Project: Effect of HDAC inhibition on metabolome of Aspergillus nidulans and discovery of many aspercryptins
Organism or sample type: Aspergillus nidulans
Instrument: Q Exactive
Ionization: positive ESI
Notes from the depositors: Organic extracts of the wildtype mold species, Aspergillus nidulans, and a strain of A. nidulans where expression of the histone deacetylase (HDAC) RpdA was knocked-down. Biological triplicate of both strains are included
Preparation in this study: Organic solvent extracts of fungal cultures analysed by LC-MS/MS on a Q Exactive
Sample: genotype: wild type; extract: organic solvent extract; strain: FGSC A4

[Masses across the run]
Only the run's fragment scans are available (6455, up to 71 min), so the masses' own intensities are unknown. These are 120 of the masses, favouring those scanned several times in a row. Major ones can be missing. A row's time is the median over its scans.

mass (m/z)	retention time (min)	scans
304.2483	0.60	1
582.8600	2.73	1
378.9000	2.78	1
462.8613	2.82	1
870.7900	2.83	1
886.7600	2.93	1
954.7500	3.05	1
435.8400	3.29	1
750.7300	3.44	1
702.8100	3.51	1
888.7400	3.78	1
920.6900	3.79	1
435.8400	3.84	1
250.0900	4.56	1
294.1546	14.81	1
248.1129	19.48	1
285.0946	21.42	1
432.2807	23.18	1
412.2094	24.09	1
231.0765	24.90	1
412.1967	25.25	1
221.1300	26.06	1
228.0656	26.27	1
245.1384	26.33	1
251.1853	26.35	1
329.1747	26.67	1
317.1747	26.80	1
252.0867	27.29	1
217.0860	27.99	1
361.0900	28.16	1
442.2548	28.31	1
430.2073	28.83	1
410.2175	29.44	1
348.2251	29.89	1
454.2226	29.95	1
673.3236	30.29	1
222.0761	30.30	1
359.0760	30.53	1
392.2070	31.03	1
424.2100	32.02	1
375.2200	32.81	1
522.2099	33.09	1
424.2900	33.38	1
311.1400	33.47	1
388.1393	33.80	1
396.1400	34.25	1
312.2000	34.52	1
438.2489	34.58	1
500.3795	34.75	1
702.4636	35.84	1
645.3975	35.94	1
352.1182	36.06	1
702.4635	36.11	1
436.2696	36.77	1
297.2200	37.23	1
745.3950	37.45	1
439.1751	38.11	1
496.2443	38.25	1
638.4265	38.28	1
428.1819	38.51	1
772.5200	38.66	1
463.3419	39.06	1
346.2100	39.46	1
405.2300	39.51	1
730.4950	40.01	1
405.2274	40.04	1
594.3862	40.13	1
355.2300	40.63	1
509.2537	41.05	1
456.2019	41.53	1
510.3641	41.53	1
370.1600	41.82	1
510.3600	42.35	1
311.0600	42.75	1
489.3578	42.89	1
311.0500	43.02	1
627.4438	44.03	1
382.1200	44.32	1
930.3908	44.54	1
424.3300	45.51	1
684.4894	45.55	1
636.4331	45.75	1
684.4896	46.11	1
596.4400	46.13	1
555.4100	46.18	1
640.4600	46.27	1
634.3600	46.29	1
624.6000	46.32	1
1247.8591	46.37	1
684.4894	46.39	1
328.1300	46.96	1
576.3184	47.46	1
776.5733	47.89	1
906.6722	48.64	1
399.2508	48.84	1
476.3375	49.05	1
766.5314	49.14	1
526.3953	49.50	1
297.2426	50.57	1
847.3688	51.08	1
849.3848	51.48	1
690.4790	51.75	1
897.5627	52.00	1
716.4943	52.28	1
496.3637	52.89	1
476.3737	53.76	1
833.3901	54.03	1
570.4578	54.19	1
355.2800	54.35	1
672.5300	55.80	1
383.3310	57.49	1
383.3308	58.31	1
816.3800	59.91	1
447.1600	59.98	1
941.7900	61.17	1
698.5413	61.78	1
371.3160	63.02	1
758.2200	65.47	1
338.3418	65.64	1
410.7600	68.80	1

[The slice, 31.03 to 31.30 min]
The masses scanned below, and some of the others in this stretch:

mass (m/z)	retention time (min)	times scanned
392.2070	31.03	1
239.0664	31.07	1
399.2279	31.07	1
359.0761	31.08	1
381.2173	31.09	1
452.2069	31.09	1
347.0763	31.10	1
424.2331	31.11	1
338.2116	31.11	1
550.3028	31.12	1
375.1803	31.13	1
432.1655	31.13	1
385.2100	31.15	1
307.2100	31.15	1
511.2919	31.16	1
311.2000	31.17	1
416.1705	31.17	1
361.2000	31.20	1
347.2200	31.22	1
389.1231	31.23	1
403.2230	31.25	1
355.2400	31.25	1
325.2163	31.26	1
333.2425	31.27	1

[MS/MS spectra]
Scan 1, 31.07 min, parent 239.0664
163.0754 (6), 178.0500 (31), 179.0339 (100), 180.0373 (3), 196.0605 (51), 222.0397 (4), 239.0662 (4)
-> Tentative composition C10H11N2O5+.
Peak assignments:
239.0662 C10H11N2O5+ (precursor)
222.0397 C10H8NO5+ loss of NH3
196.0605 C9H10NO4+ loss of HNCO
179.0339 C9H7O4+ loss of CH4N2O
178.0500 C9H8NO3+ loss of CH3NO2

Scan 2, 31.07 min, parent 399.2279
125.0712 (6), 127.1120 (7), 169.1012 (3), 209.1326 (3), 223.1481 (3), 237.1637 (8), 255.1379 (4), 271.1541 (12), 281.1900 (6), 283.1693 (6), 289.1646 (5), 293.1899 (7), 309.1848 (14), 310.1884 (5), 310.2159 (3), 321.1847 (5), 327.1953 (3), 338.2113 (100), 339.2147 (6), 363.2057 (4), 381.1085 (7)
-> Tentative composition C23H31N2O4+.
Peak assignments:
338.2113 C22H28NO2+ loss of CH3NO2
321.1847 C22H25O2+ loss of CH6N2O2
309.1848 C21H25O2+ loss of C2H6N2O2
293.1899 C21H25O+ loss of C2H6N2O3
283.1693 C19H23O2+ loss of C4H8N2O2
281.1900 C20H25O+ loss of C3H6N2O3
237.1637 C18H21+ loss of C5H10N2O4
127.1120 C8H15O+
125.0712 C6H9N2O+

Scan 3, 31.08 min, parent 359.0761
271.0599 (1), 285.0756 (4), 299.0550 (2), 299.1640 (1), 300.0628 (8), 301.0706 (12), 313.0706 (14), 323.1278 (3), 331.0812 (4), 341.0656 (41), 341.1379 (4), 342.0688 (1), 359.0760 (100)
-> Ion C18H15O8+, likely [M+H]+ of C18H14O8; structure open.
Peak assignments:
359.0760 C18H15O8+ (precursor)
341.0656 C18H13O7+ loss of H2O
331.0812 C17H15O7+ loss of CO
313.0706 C17H13O6+ loss of CH2O2
301.0706 C16H13O6+ loss of C2H2O2
300.0628 C16H12O6+•
299.0550 C16H11O6+ loss of C2H4O2
285.0756 C16H13O5+ loss of C2H2O3

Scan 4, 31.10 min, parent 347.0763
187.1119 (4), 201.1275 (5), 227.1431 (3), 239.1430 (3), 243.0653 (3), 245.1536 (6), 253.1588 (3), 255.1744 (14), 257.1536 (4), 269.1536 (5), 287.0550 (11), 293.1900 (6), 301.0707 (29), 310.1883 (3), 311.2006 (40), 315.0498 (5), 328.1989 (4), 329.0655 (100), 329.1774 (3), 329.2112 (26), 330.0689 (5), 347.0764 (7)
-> Ion C17H15O8+, likely [M+H]+ of C17H14O8; structure open.
Peak assignments:
347.0764 C17H15O8+ (precursor)
329.0655 C17H13O7+ loss of H2O
315.0498 C16H11O7+ loss of CH4O
301.0707 C16H13O6+ loss of CH2O2
287.0550 C15H11O6+ loss of C2H4O2

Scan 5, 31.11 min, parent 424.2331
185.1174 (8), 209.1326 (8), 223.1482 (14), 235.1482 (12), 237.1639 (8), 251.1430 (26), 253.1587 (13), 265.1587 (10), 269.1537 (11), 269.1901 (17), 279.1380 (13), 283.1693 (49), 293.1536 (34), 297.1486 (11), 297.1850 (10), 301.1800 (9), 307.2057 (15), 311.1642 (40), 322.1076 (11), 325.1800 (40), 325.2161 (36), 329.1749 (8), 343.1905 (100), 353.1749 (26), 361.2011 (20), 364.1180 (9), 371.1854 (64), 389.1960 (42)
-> Ion C22H34NO7+, likely [M+NH4]+ of C22H30O7; structure open.
Ranked candidates for C22H30O7 [M+NH4]+:
C=C1CC23CC1(O)CCC2C1(C=O)CC(O)CC(C)(C(=O)OC)C1C3C(=O)OC: 0.18
C=C1C(O)C23CC1(O)CCC2C1(C=O)CCCC(C)(C(=O)OC)C1C3C(=O)OC: 0.05
C=C1CC23CC1(O)C(O)CC2C1(C=O)CCCC(C)(C(=O)OC)C1C3C(=O)OC: 0.05
C=C1CC23CC1(O)CCC2C1(C=O)CCC(O)C(C)(C(=O)OC)C1C3C(=O)OC: 0.04
something else: 0.68
Peak assignments:
389.1960 C22H29O6+ loss of H2O + NH3
371.1854 C22H27O5+ loss of 2 H2O + NH3
361.2011 C21H29O5+ loss of CH5NO2
353.1749 C22H25O4+
343.1905 C21H27O4+
329.1749 C20H25O4+
325.1800 C21H25O3+
311.1642 C20H23O3+
301.1800 C19H25O3+ loss of C3H9NO4
297.1850 C20H25O2+
297.1486 C19H21O3+
293.1536 C20H21O2+
283.1693 C19H23O2+
279.1380 C19H19O2+
269.1901 C19H25O+ loss of C3H9NO6
265.1587 C19H21O+
223.1482 C17H19+
209.1326 C16H17+
185.1174 C10H17O3+

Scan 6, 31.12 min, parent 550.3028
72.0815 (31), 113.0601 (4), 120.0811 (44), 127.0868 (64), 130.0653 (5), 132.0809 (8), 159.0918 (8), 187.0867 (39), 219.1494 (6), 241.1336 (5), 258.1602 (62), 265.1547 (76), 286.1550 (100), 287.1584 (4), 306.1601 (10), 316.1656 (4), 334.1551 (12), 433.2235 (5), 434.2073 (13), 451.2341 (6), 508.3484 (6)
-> Ion C30H40N5O5+, likely [M+H]+ of C30H39N5O5; structure open.
Ranked candidates for C30H39N5O5 [M+H]+:
CC(C)C(N)C(=O)NC(Cc1c[nH]c2ccccc12)C(=O)NC(Cc1ccccc1)C(=O)NC(C(=O)O)C(C)C (in silico): 0.16
something else: 0.84
Peak assignments:
451.2341 C25H31N4O4+ loss of C5H9NO
434.2073 C25H28N3O4+ loss of C5H12N2O
433.2235 C25H29N4O3+ loss of C5H11NO2
334.1551 C20H20N3O2+
306.1601 C19H20N3O+
286.1550 C16H20N3O2+
265.1547 C14H21N2O3+
258.1602 C15H20N3O+
241.1336 C15H17N2O+
219.1494 C13H19N2O+
187.0867 C11H11N2O+
159.0918 C10H11N2+
132.0809 C9H10N+
130.0653 C9H8N+
127.0868 C6H11N2O+
120.0811 C8H10N+
72.0815 C4H10N+

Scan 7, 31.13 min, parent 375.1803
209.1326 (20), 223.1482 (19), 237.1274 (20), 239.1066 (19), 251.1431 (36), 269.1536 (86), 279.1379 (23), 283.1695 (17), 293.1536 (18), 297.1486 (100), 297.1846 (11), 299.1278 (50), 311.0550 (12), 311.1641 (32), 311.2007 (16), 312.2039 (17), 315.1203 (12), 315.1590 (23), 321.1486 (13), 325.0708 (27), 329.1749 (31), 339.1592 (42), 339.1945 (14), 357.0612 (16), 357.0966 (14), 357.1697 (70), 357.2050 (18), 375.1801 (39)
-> Composition C21H27O6+; not identified further.
Peak assignments:
375.1801 C21H27O6+ (precursor)
357.1697 C21H25O5+ loss of H2O
339.1592 C21H23O4+ loss of 2 H2O
329.1749 C20H25O4+ loss of CH2O2
321.1486 C21H21O3+ loss of 3 H2O
315.1590 C19H23O4+ loss of C2H4O2
311.1641 C20H23O3+ loss of CH2O2 + H2O
299.1278 C18H19O4+ loss of C3H8O2
297.1846 C20H25O2+ loss of CH2O4
297.1486 C19H21O3+ loss of C2H6O3
293.1536 C20H21O2+
283.1695 C19H23O2+ loss of C2H4O4
279.1379 C19H19O2+
269.1536 C18H21O2+ loss of C3H6O4
251.1431 C18H19O+ loss of C3H8O5
239.1066 C16H15O2+ loss of C5H12O4
237.1274 C17H17O+ loss of C4H10O5
223.1482 C17H19+ loss of C4H8O6
209.1326 C16H17+ loss of C5H10O6

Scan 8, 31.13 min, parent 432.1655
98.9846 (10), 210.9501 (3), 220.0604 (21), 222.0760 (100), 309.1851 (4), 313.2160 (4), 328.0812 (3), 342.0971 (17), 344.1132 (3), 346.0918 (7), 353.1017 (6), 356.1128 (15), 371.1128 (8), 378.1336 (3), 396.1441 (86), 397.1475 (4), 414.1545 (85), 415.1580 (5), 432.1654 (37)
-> Ion C22H26NO8+, likely [M+H]+ of C22H25NO8; structure open.
Peak assignments:
432.1654 C22H26NO8+ (precursor)
414.1545 C22H24NO7+ loss of H2O
396.1441 C22H22NO6+ loss of 2 H2O
371.1128 C20H19O7+ loss of C2H7NO
356.1128 C19H18NO6+ loss of C3H8O2
353.1017 C20H17O6+
346.0918 C17H16NO7+ loss of C5H10O
342.0971 C18H16NO6+ loss of C4H10O2
222.0760 C11H12NO4+
220.0604 C11H10NO4+

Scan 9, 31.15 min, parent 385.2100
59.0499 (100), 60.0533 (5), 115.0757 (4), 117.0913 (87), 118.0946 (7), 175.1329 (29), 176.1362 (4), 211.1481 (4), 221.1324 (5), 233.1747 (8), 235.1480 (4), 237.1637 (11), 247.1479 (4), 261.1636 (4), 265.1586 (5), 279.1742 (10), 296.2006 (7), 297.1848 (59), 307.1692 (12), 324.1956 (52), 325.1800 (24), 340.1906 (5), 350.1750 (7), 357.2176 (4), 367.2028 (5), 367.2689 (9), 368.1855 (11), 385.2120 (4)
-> Composition C22H29N2O4+; not identified further.
Peak assignments:
385.2120 C22H29N2O4+ (precursor)
368.1855 C22H26NO4+ loss of NH3
367.2028 C22H27N2O3+ loss of H2O
357.2176 C21H29N2O3+ loss of CO
350.1750 C22H24NO3+ loss of H2O + NH3
340.1906 C21H26NO3+ loss of CH3NO
325.1800 C21H25O3+ loss of CH4N2O
324.1956 C21H26NO2+ loss of CH3NO2
307.1692 C21H23O2+ loss of CH6N2O2
297.1848 C20H25O2+ loss of C2H4N2O2
296.2006 C20H26NO+ loss of C2H3NO3
279.1742 C20H23O+ loss of C2H6N2O3
265.1586 C19H21O+ loss of C3H8N2O3
247.1479 C19H19+ loss of C3H10N2O4
237.1637 C18H21+ loss of C4H8N2O4
235.1480 C18H19+ loss of C4H10N2O4
221.1324 C17H17+ loss of C5H12N2O4
211.1481 C16H19+ loss of C6H10N2O4
175.1329 C9H19O3+
117.0913 C6H13O2+
59.0499 C3H7O+

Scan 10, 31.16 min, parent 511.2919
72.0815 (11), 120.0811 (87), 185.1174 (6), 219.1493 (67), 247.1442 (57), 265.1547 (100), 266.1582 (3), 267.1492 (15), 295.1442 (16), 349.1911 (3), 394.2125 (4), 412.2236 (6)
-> Ion C28H39N4O5+, likely [M+H]+ of C28H38N4O5; structure open.
Ranked candidates for C28H38N4O5 [M+H]+:
CC(C)C(N)C(=O)NC(Cc1ccccc1)C(=O)NC(Cc1ccccc1)C(=O)NC(C(=O)O)C(C)C (in silico): 0.20
Bilaid A, CC(C)C(NC(=O)C(N)Cc1ccccc1)C(=O)NC(C(=O)NC(Cc1ccccc1)C(=O)O)C(C)C: 0.05
something else: 0.75
Peak assignments:
412.2236 C23H30N3O4+ loss of C5H9NO
295.1442 C18H19N2O2+
267.1492 C17H19N2O+
265.1547 C14H21N2O3+
247.1442 C14H19N2O2+
219.1493 C13H19N2O+
185.1174 C10H17O3+
120.0811 C8H10N+
72.0815 C4H10N+

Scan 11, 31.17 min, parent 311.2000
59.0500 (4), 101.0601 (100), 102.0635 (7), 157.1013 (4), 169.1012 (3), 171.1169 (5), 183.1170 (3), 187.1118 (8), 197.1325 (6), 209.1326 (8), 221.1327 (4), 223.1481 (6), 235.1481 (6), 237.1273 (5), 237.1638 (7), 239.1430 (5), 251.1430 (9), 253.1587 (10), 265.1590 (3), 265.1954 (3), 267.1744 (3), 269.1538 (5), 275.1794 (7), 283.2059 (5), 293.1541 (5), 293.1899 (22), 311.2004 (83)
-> Composition C21H27O2+; not identified further.
Peak assignments:
311.2004 C21H27O2+ (precursor)
293.1899 C21H25O+ loss of H2O
283.2059 C20H27O+ loss of CO
275.1794 C21H23+ loss of 2 H2O
269.1538 C18H21O2+ loss of C3H6
253.1587 C18H21O+ loss of C3H6O
251.1430 C18H19O+ loss of C3H8O
239.1430 C17H19O+ loss of C4H8O
237.1638 C18H21+ loss of C3H6O2
237.1273 C17H17O+ loss of C4H10O
235.1481 C18H19+ loss of C3H8O2
223.1481 C17H19+ loss of C4H8O2
221.1327 C17H17+ loss of C4H10O2
209.1326 C16H17+ loss of C5H10O2
197.1325 C15H17+ loss of C6H10O2
187.1118 C13H15O+ loss of C8H12O
171.1169 C13H15+ loss of C8H12O2
101.0601 C5H9O2+

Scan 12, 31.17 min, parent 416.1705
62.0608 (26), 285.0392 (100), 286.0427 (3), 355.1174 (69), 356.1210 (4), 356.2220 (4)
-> Ion C22H26NO7+, likely [M+H]+ of C22H25NO7; structure open. Class: Anthracenes.
Ranked candidates for C22H25NO7 [M+H]+:
CCCCCC(NCCO)c1c(O)cc2c(c1O)C(=O)c1c(O)cc(O)cc1C2=O (in silico): 0.14
something else: 0.86
Peak assignments:
355.1174 C20H19O6+ loss of C2H7NO
285.0392 C15H9O6+ loss of C7H17NO
62.0608 C2H8NO+

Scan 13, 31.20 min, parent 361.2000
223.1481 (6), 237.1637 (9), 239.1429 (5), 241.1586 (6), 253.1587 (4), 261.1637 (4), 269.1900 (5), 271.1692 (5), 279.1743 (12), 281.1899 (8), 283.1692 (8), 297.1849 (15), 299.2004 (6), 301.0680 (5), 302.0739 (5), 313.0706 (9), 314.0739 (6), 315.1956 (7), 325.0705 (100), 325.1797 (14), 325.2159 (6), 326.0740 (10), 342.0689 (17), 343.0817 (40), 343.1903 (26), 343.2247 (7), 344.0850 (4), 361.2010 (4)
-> Composition C21H29O5+; not identified further. Much of the strong signal is not assigned to this ion.

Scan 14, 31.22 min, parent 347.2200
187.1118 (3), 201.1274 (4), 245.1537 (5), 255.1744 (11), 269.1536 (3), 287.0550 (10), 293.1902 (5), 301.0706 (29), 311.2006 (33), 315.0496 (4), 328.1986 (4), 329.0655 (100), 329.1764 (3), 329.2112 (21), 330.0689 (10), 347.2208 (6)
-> Ion C21H31O4+, likely [M+H]+ of C21H30O4; structure open. Much of the strong signal is not assigned to this ion.

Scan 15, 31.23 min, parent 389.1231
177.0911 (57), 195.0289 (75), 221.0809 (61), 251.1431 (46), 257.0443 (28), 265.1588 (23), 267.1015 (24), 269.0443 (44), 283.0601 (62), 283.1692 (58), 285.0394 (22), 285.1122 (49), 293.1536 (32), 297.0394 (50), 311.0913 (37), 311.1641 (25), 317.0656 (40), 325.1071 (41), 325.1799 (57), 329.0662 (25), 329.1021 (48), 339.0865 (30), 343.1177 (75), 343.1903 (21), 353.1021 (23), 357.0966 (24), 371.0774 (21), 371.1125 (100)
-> Ion C20H21O8+, likely [M+H]+ of C20H20O8; structure open.
Peak assignments:
371.1125 C20H19O7+ loss of H2O
357.0966 C19H17O7+ loss of CH4O
353.1021 C20H17O6+ loss of 2 H2O
343.1177 C19H19O6+ loss of CH2O2
339.0865 C19H15O6+
329.1021 C18H17O6+ loss of C2H4O2
329.0662 C17H13O7+ loss of C3H8O
325.1071 C19H17O5+ loss of CH2O2 + H2O
317.0656 C16H13O7+ loss of C4H8O
311.0913 C18H15O5+ loss of C2H6O3
285.1122 C17H17O4+ loss of C3H4O4
285.0394 C15H9O6+ loss of C5H12O2
283.0601 C16H11O5+ loss of C4H10O3
269.0443 C15H9O5+ loss of C5H12O3
267.1015 C17H15O3+ loss of C3H6O5
257.0443 C14H9O5+ loss of C6H12O3
221.0809 C12H13O4+ loss of C8H8O4
195.0289 C9H7O5+ loss of C11H14O3
177.0911 C11H13O2+

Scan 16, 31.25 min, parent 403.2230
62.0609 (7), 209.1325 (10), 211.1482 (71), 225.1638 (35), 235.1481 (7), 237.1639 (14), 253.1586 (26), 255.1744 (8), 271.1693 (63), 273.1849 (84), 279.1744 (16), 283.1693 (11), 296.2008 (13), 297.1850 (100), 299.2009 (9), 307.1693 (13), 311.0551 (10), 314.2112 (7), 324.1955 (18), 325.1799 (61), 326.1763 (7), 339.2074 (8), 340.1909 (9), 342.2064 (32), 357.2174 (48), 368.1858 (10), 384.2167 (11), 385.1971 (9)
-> Tentative composition C22H31N2O5+.
Peak assignments:
368.1858 C22H26NO4+ loss of H2O + NH3
357.2174 C21H29N2O3+ loss of CH2O2
342.2064 C21H28NO3+ loss of CH3NO2
340.1909 C21H26NO3+ loss of CH5NO2
339.2074 C21H27N2O2+ loss of CH2O2 + H2O
326.1763 C20H24NO3+ loss of C2H7NO2
325.1799 C21H25O3+ loss of CH6N2O2
324.1955 C21H26NO2+ loss of CH5NO3
314.2112 C20H28NO2+ loss of C2H3NO3
307.1693 C21H23O2+
299.2009 C20H27O2+ loss of C2H4N2O3
297.1850 C20H25O2+ loss of C2H6N2O3
296.2008 C20H26NO+ loss of C2H5NO4
283.1693 C19H23O2+ loss of C3H8N2O3
279.1744 C20H23O+ loss of C2H8N2O4
273.1849 C18H25O2+ loss of C4H6N2O3
271.1693 C18H23O2+ loss of C4H8N2O3
255.1744 C18H23O+ loss of C4H8N2O4
253.1586 C18H21O+ loss of C4H10N2O4
237.1639 C18H21+ loss of C4H10N2O5
235.1481 C18H19+ loss of C4H12N2O5
225.1638 C17H21+ loss of C5H10N2O5
211.1482 C16H19+ loss of C6H12N2O5
209.1325 C16H17+ loss of C6H14N2O5
62.0609 C2H8NO+

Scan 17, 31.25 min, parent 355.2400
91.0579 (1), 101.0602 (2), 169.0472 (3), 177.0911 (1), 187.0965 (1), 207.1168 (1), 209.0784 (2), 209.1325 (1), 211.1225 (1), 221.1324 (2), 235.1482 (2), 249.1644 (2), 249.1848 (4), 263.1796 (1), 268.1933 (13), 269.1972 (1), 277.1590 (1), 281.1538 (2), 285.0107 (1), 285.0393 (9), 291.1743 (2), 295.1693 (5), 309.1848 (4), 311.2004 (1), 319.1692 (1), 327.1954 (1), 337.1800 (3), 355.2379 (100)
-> Low-mass fragments fit 101.0602 C5H9O2+.

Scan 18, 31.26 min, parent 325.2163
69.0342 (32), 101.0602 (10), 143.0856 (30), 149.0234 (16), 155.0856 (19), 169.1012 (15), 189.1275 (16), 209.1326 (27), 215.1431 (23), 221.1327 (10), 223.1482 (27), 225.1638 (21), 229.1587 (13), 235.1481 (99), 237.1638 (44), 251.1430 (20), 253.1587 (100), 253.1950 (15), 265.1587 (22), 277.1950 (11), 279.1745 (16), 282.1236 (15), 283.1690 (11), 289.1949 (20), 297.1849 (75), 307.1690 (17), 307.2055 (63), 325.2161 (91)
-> Composition C22H29O2+; not identified further.
Peak assignments:
325.2161 C22H29O2+ (precursor)
307.2055 C22H27O+ loss of H2O
297.1849 C20H25O2+ loss of C2H4
289.1949 C22H25+ loss of 2 H2O
283.1690 C19H23O2+ loss of C3H6
279.1745 C20H23O+ loss of C2H6O
277.1950 C21H25+ loss of CH4O2
265.1587 C19H21O+ loss of C3H8O
253.1950 C19H25+ loss of C3H4O2
253.1587 C18H21O+ loss of C4H8O
251.1430 C18H19O+ loss of C4H10O
237.1638 C18H21+ loss of C4H8O2
235.1481 C18H19+ loss of C4H10O2
229.1587 C16H21O+ loss of C6H8O
225.1638 C17H21+ loss of C5H8O2
223.1482 C17H19+ loss of C5H10O2
221.1327 C17H17+ loss of C5H12O2
215.1431 C15H19O+ loss of C7H10O
209.1326 C16H17+ loss of C6H12O2
189.1275 C13H17O+ loss of C9H12O
169.1012 C13H13+ loss of C9H16O2
155.0856 C12H11+ loss of C10H18O2
143.0856 C11H11+ loss of C11H18O2
101.0602 C5H9O2+
69.0342 C4H5O+

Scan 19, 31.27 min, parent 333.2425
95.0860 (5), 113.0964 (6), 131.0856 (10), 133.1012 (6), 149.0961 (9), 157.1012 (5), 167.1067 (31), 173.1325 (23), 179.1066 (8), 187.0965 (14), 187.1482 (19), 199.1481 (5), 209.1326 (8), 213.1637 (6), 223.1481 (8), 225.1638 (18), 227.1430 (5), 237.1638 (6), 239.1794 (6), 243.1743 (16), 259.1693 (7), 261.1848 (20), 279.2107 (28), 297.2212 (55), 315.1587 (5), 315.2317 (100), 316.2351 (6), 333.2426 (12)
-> Composition C21H33O3+; not identified further.
Peak assignments:
333.2426 C21H33O3+ (precursor)
315.2317 C21H31O2+ loss of H2O
297.2212 C21H29O+ loss of 2 H2O
279.2107 C21H27+ loss of 3 H2O
261.1848 C17H25O2+ loss of C4H8O
259.1693 C17H23O2+ loss of C4H10O
243.1743 C17H23O+ loss of C4H10O2
239.1794 C18H23+
237.1638 C18H21+
213.1637 C16H21+ loss of C5H12O3
199.1481 C15H19+ loss of C6H14O3
187.1482 C14H19+ loss of C7H14O3
179.1066 C11H15O2+ loss of C10H18O
173.1325 C13H17+ loss of C8H16O3
167.1067 C10H15O2+ loss of C11H18O
157.1012 C12H13+ loss of C9H20O3
149.0961 C10H13O+ loss of C11H20O2
133.1012 C10H13+
131.0856 C10H11+
113.0964 C7H13O+
95.0860 C7H11+

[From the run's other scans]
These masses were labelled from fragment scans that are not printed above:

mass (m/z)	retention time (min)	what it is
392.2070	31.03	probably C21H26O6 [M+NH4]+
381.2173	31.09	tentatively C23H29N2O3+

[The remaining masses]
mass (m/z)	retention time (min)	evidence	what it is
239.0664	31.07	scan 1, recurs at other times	tentatively C10H11N2O5+ (perhaps background, or a peak's tail)
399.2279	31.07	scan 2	tentatively C23H31N2O4+
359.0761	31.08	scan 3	probably C18H14O8 [M+H]+
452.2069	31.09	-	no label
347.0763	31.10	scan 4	probably C17H14O8 [M+H]+
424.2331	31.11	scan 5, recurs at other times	probably C22H30O7 [M+NH4]+ (perhaps background, or a peak's tail)
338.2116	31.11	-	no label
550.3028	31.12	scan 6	probably C30H39N5O5 [M+H]+
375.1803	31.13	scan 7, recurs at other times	C21H27O6+ (perhaps background, or a peak's tail)
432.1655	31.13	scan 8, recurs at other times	probably C22H25NO8 [M+H]+ (perhaps background, or a peak's tail)
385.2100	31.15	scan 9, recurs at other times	C22H29N2O4+ (perhaps background, or a peak's tail)
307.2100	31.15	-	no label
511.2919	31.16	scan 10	probably C28H38N4O5 [M+H]+
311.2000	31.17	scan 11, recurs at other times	C21H27O2+ (perhaps background, or a peak's tail)
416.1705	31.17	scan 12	probably C22H25NO7 [M+H]+
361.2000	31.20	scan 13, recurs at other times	probably C21H29O5+ (the spectrum may be mixed) (perhaps background, or a peak's tail)
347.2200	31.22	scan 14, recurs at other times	probably C21H30O4 [M+H]+ (the spectrum may be mixed) (perhaps background, or a peak's tail)
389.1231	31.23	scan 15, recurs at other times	probably C20H20O8 [M+H]+ (perhaps background, or a peak's tail)
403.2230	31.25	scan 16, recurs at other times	tentatively C22H31N2O5+ (perhaps background, or a peak's tail)
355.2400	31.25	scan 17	no label
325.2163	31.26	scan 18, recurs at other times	C22H29O2+ (perhaps background, or a peak's tail)
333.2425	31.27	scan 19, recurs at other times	C21H33O3+ (perhaps background, or a peak's tail)